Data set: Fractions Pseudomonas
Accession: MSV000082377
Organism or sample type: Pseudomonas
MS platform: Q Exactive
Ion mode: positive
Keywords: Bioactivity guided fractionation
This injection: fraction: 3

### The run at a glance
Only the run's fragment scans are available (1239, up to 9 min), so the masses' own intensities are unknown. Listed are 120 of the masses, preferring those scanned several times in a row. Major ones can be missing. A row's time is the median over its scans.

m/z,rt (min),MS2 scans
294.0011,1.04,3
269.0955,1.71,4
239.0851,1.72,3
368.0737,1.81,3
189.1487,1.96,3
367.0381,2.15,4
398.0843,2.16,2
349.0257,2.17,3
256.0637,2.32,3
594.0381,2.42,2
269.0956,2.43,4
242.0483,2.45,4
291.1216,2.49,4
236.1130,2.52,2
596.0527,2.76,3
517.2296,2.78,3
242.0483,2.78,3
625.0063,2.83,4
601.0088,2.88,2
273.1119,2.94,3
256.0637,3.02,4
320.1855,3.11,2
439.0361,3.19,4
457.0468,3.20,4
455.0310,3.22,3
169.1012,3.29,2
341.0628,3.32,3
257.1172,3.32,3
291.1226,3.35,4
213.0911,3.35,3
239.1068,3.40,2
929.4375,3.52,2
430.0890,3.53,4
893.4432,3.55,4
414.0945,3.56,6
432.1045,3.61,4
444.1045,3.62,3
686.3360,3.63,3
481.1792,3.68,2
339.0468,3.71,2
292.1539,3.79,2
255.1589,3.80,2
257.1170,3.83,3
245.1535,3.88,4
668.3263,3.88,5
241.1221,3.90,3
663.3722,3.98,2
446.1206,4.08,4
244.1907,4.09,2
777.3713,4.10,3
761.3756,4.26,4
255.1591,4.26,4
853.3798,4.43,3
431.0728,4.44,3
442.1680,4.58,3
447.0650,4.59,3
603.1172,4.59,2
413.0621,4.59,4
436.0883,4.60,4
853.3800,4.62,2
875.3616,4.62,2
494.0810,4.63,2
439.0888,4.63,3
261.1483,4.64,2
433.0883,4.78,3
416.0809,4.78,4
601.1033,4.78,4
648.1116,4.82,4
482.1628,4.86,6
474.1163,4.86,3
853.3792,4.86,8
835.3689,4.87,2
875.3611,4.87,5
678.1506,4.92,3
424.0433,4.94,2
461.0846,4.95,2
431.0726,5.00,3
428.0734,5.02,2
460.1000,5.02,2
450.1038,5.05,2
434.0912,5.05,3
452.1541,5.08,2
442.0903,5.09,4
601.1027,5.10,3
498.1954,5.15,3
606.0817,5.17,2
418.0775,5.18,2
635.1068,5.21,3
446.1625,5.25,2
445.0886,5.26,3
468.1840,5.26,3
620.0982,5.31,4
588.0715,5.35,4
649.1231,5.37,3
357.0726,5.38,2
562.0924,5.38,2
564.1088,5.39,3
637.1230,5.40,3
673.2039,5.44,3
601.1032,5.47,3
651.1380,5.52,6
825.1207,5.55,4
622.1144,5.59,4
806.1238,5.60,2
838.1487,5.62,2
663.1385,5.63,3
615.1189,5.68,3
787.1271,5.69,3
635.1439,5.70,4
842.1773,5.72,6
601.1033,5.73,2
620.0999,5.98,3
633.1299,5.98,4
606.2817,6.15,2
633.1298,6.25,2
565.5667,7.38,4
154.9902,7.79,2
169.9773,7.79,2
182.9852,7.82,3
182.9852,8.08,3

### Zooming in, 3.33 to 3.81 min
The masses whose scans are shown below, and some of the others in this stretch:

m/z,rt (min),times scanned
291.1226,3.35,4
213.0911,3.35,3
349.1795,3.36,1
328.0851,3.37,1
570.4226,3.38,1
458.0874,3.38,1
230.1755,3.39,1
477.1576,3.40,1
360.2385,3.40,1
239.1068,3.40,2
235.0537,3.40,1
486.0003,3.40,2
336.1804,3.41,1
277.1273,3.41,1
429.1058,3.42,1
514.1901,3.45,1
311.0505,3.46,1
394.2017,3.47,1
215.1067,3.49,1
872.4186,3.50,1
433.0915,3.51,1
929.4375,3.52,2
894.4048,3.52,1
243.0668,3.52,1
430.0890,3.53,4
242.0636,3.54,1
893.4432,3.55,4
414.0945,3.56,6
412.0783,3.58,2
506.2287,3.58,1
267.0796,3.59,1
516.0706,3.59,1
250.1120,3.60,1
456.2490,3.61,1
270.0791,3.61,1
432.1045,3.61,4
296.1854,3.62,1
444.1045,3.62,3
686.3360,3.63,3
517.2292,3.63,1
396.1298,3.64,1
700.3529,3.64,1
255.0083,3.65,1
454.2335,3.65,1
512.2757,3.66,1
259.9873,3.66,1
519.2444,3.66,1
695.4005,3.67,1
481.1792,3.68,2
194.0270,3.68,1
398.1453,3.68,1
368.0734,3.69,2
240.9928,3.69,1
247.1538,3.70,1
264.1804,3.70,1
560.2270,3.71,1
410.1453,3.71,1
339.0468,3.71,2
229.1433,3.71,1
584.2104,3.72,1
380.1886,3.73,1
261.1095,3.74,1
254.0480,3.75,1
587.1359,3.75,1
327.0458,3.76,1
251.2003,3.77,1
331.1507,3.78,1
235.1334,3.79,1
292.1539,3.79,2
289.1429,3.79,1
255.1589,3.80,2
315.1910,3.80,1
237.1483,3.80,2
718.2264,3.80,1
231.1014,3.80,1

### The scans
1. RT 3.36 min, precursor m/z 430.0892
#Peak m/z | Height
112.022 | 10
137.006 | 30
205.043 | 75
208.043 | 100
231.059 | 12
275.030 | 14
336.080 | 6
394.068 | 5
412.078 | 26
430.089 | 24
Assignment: Likely formula C20H19N3O4S2 ([M+H]+, ion C20H20N3O4S2+).

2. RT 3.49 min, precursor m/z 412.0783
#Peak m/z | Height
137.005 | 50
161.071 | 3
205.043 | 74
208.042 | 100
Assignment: Comes out with scan 1, and the two masses fit one molecule, C20H19N3O4S2, as [M+H]+ there and [M+H-H2O]+ here. The ion is then C20H18N3O3S2+.

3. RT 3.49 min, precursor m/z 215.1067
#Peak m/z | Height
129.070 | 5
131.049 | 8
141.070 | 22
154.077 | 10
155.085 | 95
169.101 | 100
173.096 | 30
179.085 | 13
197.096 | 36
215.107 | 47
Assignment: Likely formula C14H14O2 ([M+H]+, ion C14H15O2+).

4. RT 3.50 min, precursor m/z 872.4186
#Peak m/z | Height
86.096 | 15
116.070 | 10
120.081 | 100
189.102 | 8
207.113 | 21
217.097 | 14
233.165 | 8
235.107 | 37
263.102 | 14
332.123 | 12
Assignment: Likely formula C45H57N7O11 ([M+H]+, ion C45H58N7O11+).

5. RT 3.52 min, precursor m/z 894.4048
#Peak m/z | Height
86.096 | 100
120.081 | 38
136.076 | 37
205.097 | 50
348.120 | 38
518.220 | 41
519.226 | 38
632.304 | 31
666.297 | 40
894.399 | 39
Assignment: Likely formula C45H57N7O11 ([M+Na]+, ion C45H57N7NaO11+). Another ion of the same compound would help confirm this.

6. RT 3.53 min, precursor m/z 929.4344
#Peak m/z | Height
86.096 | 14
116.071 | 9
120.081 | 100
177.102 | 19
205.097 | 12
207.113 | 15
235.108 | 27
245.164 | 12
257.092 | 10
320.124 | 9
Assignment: Likely formula C47H60N8O12 ([M+H]+, ion C47H61N8O12+). Likely class: Polypeptides.

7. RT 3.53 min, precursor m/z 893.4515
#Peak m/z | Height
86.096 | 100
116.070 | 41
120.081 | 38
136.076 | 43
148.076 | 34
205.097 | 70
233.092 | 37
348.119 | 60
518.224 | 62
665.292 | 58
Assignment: By mass alone: 120.081 C8H10N+, 116.070 C5H10NO2+, 86.096 C5H12N+. Commonly read as 120.081 (phenylalanine immonium), 86.096 (leucine or isoleucine immonium), though other structures fit. No confident formula. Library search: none.

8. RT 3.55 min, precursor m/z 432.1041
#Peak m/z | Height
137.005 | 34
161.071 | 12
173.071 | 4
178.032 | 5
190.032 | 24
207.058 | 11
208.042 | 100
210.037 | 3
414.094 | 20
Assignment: Ion formula C20H22N3O4S2+; adduct and structure open.

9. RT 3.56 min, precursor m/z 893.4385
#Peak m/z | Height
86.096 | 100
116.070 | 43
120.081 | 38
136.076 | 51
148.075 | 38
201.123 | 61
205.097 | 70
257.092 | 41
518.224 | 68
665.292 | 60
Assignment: Likely formula C44H60N8O12 ([M+H]+, ion C44H61N8O12+).

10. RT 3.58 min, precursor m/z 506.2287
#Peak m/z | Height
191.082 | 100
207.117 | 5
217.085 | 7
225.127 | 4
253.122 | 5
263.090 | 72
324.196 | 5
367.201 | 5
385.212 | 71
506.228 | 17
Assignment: Ranked ion formulas (unconfirmed): C28H32N3O6+ 0.11. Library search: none.

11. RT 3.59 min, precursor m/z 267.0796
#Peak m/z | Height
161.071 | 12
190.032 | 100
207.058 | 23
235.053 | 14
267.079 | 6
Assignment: Likely formula C12H14N2O3S ([M+H]+, ion C12H15N2O3S+).
Structure candidates for C12H14N2O3S [M+H]+, most likely first:
- 13% Tioxidazole, CCCOc1ccc2nc(NC(=O)OC)sc2c1
- 87% not listed

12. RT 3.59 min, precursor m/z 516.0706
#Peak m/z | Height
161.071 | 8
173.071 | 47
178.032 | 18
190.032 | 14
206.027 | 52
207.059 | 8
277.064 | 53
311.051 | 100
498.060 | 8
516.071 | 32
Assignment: No confident formula. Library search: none.

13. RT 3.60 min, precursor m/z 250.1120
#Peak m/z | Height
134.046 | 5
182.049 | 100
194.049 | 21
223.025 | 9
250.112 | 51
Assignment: Precursor loses C4H8 to 194.049, C5H8 to 182.049. [M+H]+ of C11H15N5S; best candidate, uncertain: N-(3-methylbut-2-enyl)-2-methylsulfanyl-7H-purin-6-amine, CSc1nc(NCC=C(C)C)c2[nH]cnc2n1.
Structure candidates for C11H15N5S [M+H]+, most likely first:
- 60% N-(3-methylbut-2-enyl)-2-methylsulfanyl-7H-purin-6-amine, CSc1nc(NCC=C(C)C)c2[nH]cnc2n1
- 40% not listed

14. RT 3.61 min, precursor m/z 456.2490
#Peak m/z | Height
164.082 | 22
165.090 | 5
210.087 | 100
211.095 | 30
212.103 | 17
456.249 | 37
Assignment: Tentative composition C25H34N3O5+.

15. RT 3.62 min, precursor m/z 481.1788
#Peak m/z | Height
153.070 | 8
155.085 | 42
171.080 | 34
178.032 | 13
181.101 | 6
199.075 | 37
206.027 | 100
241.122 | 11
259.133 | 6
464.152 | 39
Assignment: Precursor loses NH3 to 464.152. By mass alone: 155.085 C12H11+. Ranked ion formulas (unconfirmed): C26H29N2O5S+ 0.55. Top candidate: [M+NH4]+ of C26H25NO5S. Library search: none.

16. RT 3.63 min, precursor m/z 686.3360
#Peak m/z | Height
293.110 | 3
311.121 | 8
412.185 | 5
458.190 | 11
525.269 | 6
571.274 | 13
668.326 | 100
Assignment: Precursor loses H2O to 668.326. Tentative composition C32H49N5NaO10+. Another ion of the same compound would help confirm this.

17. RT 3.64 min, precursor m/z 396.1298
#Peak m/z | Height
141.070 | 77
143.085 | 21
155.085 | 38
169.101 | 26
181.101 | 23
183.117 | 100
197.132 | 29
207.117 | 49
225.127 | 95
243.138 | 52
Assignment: By mass alone: 169.101 C13H13+, 155.085 C12H11+, 143.085 C11H11+, 141.070 C11H9+. Ranked ion formulas (unconfirmed): C18H22NO9+ 0.61. Top candidate: [M+NH4]+ of C18H18O9. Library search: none.

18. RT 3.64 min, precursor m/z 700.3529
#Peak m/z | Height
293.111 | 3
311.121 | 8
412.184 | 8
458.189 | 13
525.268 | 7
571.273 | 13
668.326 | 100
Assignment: Precursor loses CH4O to 668.326. Ranked ion formulas (unconfirmed): C43H50F3NO2P+ 0.85. Top candidate: [M+H]+ of C43H49F3NO2P. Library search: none.

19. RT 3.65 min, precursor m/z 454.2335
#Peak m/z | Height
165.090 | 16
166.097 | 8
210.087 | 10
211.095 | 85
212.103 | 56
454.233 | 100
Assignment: Tentative composition C25H32N3O5+.

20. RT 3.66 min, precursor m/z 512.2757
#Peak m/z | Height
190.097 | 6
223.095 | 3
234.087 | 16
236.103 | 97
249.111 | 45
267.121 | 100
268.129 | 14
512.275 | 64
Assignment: Ranked ion formulas (unconfirmed): C28H38N3O6+ 0.41. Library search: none.

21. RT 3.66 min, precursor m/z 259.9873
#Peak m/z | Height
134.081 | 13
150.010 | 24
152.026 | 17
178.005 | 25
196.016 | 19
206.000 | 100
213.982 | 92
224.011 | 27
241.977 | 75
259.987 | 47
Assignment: Likely formula C10H7Cl2NO3 ([M+H]+, ion C10H8Cl2NO3+).

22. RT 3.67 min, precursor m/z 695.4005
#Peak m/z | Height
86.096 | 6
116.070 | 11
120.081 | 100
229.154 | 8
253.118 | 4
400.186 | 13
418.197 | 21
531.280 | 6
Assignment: By mass alone: 120.081 C8H10N+, 116.070 C5H10NO2+, 86.096 C5H12N+. Commonly read as 120.081 (phenylalanine immonium), though other structures fit. No confident formula. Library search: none.

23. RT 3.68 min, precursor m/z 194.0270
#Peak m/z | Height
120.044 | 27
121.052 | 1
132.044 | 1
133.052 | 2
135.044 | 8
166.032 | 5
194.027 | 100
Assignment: Ion formula C9H8NO2S+; adduct and structure open.

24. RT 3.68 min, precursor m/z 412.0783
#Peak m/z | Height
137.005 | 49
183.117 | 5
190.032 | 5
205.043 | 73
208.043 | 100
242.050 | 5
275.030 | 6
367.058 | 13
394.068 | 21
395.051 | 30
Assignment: This mass peaks at the same time as that of scan 1, and together they fit one molecule, C20H19N3O4S2, as [M+H]+ there and [M+H-H2O]+ here. That would make the ion C20H18N3O3S2+.

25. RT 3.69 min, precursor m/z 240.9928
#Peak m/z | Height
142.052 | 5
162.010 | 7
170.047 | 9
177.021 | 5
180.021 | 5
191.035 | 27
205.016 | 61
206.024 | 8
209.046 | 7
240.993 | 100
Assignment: Precursor loses HCl to 205.016. Likely formula C10H6Cl2N2O ([M+H]+, ion C10H7Cl2N2O+).

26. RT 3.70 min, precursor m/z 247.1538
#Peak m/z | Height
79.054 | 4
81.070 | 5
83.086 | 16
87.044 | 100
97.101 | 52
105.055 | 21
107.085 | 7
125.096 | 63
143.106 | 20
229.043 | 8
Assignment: Likely formula C12H22O5 ([M+H]+, ion C12H23O5+).
Structure candidates for C12H22O5 [M+H]+, most likely first:
- 29% 3-(3-hydroxybutanoyloxy)octanoic acid, CCCCCC(CC(=O)O)OC(=O)CC(C)O
- 4% CCCCCC(O)CC(=O)OCCCC(=O)O (in silico)
- 3% 3-(3-hydroxyoctanoyloxy)butanoic acid, CCCCCC(O)CC(=O)OC(C)CC(=O)O
- 64% not listed

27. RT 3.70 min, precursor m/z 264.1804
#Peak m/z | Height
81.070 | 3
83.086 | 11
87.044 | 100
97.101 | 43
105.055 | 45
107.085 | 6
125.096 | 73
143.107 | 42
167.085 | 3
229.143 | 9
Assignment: Elutes with scan 26, and together they fit one molecule, C12H22O5, as [M+H]+ there and [M+NH4]+ here. The ion is then C12H26NO5+.
Structure candidates for C12H22O5 [M+NH4]+, most likely first:
- 8% CCCCCC(O)CC(=O)OCCCC(=O)O (in silico)
- 7% 3-(3-hydroxybutanoyloxy)octanoic acid, CCCCCC(CC(=O)O)OC(=O)CC(C)O
- 4% 3-(3-hydroxyoctanoyloxy)butanoic acid, CCCCCC(O)CC(=O)OC(C)CC(=O)O
- 81% not listed

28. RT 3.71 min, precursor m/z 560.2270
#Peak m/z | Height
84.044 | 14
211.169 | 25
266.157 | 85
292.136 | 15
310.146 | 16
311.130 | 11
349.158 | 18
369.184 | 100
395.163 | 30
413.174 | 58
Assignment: Tentative composition C24H38N3O10S+.

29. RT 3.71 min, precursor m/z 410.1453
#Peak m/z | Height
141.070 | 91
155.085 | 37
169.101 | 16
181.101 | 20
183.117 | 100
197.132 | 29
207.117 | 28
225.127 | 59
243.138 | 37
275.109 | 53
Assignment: By mass alone: 169.101 C13H13+, 155.085 C12H11+, 141.070 C11H9+. Ranked ion formulas (unconfirmed): C20H28NO4S2+ 0.21. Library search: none.

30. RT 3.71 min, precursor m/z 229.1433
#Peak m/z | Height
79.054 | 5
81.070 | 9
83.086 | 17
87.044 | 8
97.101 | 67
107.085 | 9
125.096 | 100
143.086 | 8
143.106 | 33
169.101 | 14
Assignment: Elutes with scan 26, and together they fit one molecule, C12H22O5, as [M+H]+ there and [M+H-H2O]+ here. The ion is then C12H21O4+.
Structure candidates for C12H20O4 [M+H]+, most likely first:
- 29% 1,5-dioxacyclotetradecane-6,14-dione, O=C1CCCCCCCC(=O)OCCCO1
- 13% 2-methyl-1,4-dioxacyclotridecane-5,13-dione, CC1COC(=O)CCCCCCCC(=O)O1
- 58% not listed

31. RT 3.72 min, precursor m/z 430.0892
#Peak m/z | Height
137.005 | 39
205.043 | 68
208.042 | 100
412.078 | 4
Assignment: Likely formula C20H19N3O4S2 ([M+H]+, ion C20H20N3O4S2+).

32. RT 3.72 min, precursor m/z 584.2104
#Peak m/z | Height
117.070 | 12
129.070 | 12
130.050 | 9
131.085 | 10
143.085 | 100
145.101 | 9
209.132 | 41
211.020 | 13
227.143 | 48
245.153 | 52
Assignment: By mass alone: 143.085 C11H11+, 131.085 C10H11+, 130.050 C5H8NO3+, 129.070 C10H9+, 117.070 C9H9+. No confident formula. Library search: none.

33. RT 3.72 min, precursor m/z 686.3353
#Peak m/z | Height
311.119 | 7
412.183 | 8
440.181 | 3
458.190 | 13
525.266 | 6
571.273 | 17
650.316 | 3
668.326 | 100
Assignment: Ion C38H45FN5O6+; neutral C38H44FN5O6, RDBE 19; structure open.

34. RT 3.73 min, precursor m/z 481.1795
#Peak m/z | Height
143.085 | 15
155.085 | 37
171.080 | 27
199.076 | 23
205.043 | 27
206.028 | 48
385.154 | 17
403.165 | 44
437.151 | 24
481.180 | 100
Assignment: By mass alone: 155.085 C12H11+, 143.085 C11H11+. Ranked ion formulas (unconfirmed): C26H29N2O5S+ 0.22. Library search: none.

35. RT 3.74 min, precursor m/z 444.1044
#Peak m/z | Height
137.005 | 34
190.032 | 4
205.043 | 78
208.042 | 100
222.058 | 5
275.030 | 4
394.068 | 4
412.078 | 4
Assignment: Likely formula C21H21N3O4S2 ([M+H]+, ion C21H22N3O4S2+).

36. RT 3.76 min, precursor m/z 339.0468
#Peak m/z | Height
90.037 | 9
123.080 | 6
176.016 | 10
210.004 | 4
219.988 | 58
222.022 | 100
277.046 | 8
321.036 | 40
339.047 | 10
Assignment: Precursor loses H2O to 321.036. Tentative composition C14H15N2O4S2+.

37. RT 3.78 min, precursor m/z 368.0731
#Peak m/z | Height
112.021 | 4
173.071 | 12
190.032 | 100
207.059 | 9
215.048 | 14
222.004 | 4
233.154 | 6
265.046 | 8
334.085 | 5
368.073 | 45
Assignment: Likely formula C15H17N3O4S2 ([M+H]+, ion C15H18N3O4S2+). Likely class: Carboxylic acids and derivatives.
Structure candidates for C15H17N3O4S2 [M+H]+, most likely first:
- 15% O=C(O)CNC(=O)C1CSC(C2CSC(c3ccccc3O)=N2)N1 (in silico)
- 85% not listed

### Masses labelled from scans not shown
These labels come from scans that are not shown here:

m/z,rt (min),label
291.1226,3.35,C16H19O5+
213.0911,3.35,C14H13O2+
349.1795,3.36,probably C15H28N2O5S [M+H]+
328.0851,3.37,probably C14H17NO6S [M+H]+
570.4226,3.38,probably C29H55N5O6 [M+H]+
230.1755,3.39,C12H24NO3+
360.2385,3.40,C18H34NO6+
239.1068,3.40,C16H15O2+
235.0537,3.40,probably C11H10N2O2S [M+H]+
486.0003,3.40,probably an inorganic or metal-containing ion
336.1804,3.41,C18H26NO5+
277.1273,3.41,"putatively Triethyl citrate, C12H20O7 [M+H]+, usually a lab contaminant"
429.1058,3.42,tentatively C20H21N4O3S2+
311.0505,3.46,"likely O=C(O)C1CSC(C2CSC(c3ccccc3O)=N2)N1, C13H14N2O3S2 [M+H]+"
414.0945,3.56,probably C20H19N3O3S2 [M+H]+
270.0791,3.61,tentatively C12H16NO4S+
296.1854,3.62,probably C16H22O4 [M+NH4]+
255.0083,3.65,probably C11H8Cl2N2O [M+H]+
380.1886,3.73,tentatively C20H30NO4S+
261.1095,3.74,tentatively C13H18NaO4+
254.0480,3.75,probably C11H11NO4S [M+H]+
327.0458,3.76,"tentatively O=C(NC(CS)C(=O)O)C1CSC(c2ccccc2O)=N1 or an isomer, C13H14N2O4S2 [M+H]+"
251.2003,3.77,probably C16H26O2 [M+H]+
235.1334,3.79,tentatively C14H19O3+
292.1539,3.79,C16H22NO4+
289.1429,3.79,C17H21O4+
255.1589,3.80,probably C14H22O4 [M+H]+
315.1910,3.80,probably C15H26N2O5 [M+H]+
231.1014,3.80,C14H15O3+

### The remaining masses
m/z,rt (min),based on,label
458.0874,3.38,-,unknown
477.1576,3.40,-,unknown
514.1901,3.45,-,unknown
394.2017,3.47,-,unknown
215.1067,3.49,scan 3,probably C14H14O2 [M+H]+
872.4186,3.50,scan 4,probably C45H57N7O11 [M+H]+
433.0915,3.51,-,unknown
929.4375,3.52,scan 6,probably C47H60N8O12 [M+H]+
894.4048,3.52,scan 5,probably C45H57N7O11 [M+Na]+
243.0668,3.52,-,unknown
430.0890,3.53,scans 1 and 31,probably C20H19N3O4S2 [M+H]+
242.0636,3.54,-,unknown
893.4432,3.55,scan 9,probably C44H60N8O12 [M+H]+
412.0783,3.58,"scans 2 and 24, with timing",probably [M+H-H2O]+ of the molecule that gives 430.0890 (C20H19N3O4S2)
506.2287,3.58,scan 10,unknown
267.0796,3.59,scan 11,probably C12H14N2O3S [M+H]+
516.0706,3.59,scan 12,unknown
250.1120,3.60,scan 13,"tentatively N-(3-methylbut-2-enyl)-2-methylsulfanyl-7H-purin-6-amine, C11H15N5S [M+H]+"
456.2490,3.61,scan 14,tentatively C25H34N3O5+
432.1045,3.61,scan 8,C20H22N3O4S2+
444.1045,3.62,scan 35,probably C21H21N3O4S2 [M+H]+
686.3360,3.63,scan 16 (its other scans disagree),tentatively C32H49N5NaO10+
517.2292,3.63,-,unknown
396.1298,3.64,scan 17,unknown
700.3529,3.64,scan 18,unknown
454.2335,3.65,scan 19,tentatively C25H32N3O5+
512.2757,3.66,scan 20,unknown
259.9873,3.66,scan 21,probably C10H7Cl2NO3 [M+H]+
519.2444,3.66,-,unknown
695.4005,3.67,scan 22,unknown
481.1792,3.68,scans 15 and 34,unknown
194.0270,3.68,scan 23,C9H8NO2S+
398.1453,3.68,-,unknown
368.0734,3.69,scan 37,probably C15H17N3O4S2 [M+H]+
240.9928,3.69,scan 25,probably C10H6Cl2N2O [M+H]+
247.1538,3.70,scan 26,probably C12H22O5 [M+H]+
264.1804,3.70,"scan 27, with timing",probably [M+NH4]+ of the molecule that gives 247.1538 (C12H22O5)
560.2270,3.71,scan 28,tentatively C24H38N3O10S+
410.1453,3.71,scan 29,unknown
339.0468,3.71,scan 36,tentatively C14H15N2O4S2+
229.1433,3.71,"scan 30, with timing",probably [M+H-H2O]+ of the molecule that gives 247.1538 (C12H22O5)
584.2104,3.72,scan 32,unknown
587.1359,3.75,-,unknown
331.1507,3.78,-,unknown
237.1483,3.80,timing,probably [M+H-H2O]+ of the molecule that gives 255.1589 (C14H22O4)
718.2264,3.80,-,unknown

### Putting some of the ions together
- At 3.53 min, 2 masses probably come from one molecule, C20H19N3O4S2: 430.0890 [M+H]+ and 412.0783 [M+H-H2O]+.
- At 3.70 min, 3 masses probably come from one molecule, C12H22O5: 247.1538 [M+H]+, 264.1804 [M+NH4]+ and 229.1433 [M+H-H2O]+.
- At 3.80 min, 2 masses probably come from one molecule, C14H22O4: 255.1589 [M+H]+ and 237.1483 [M+H-H2O]+.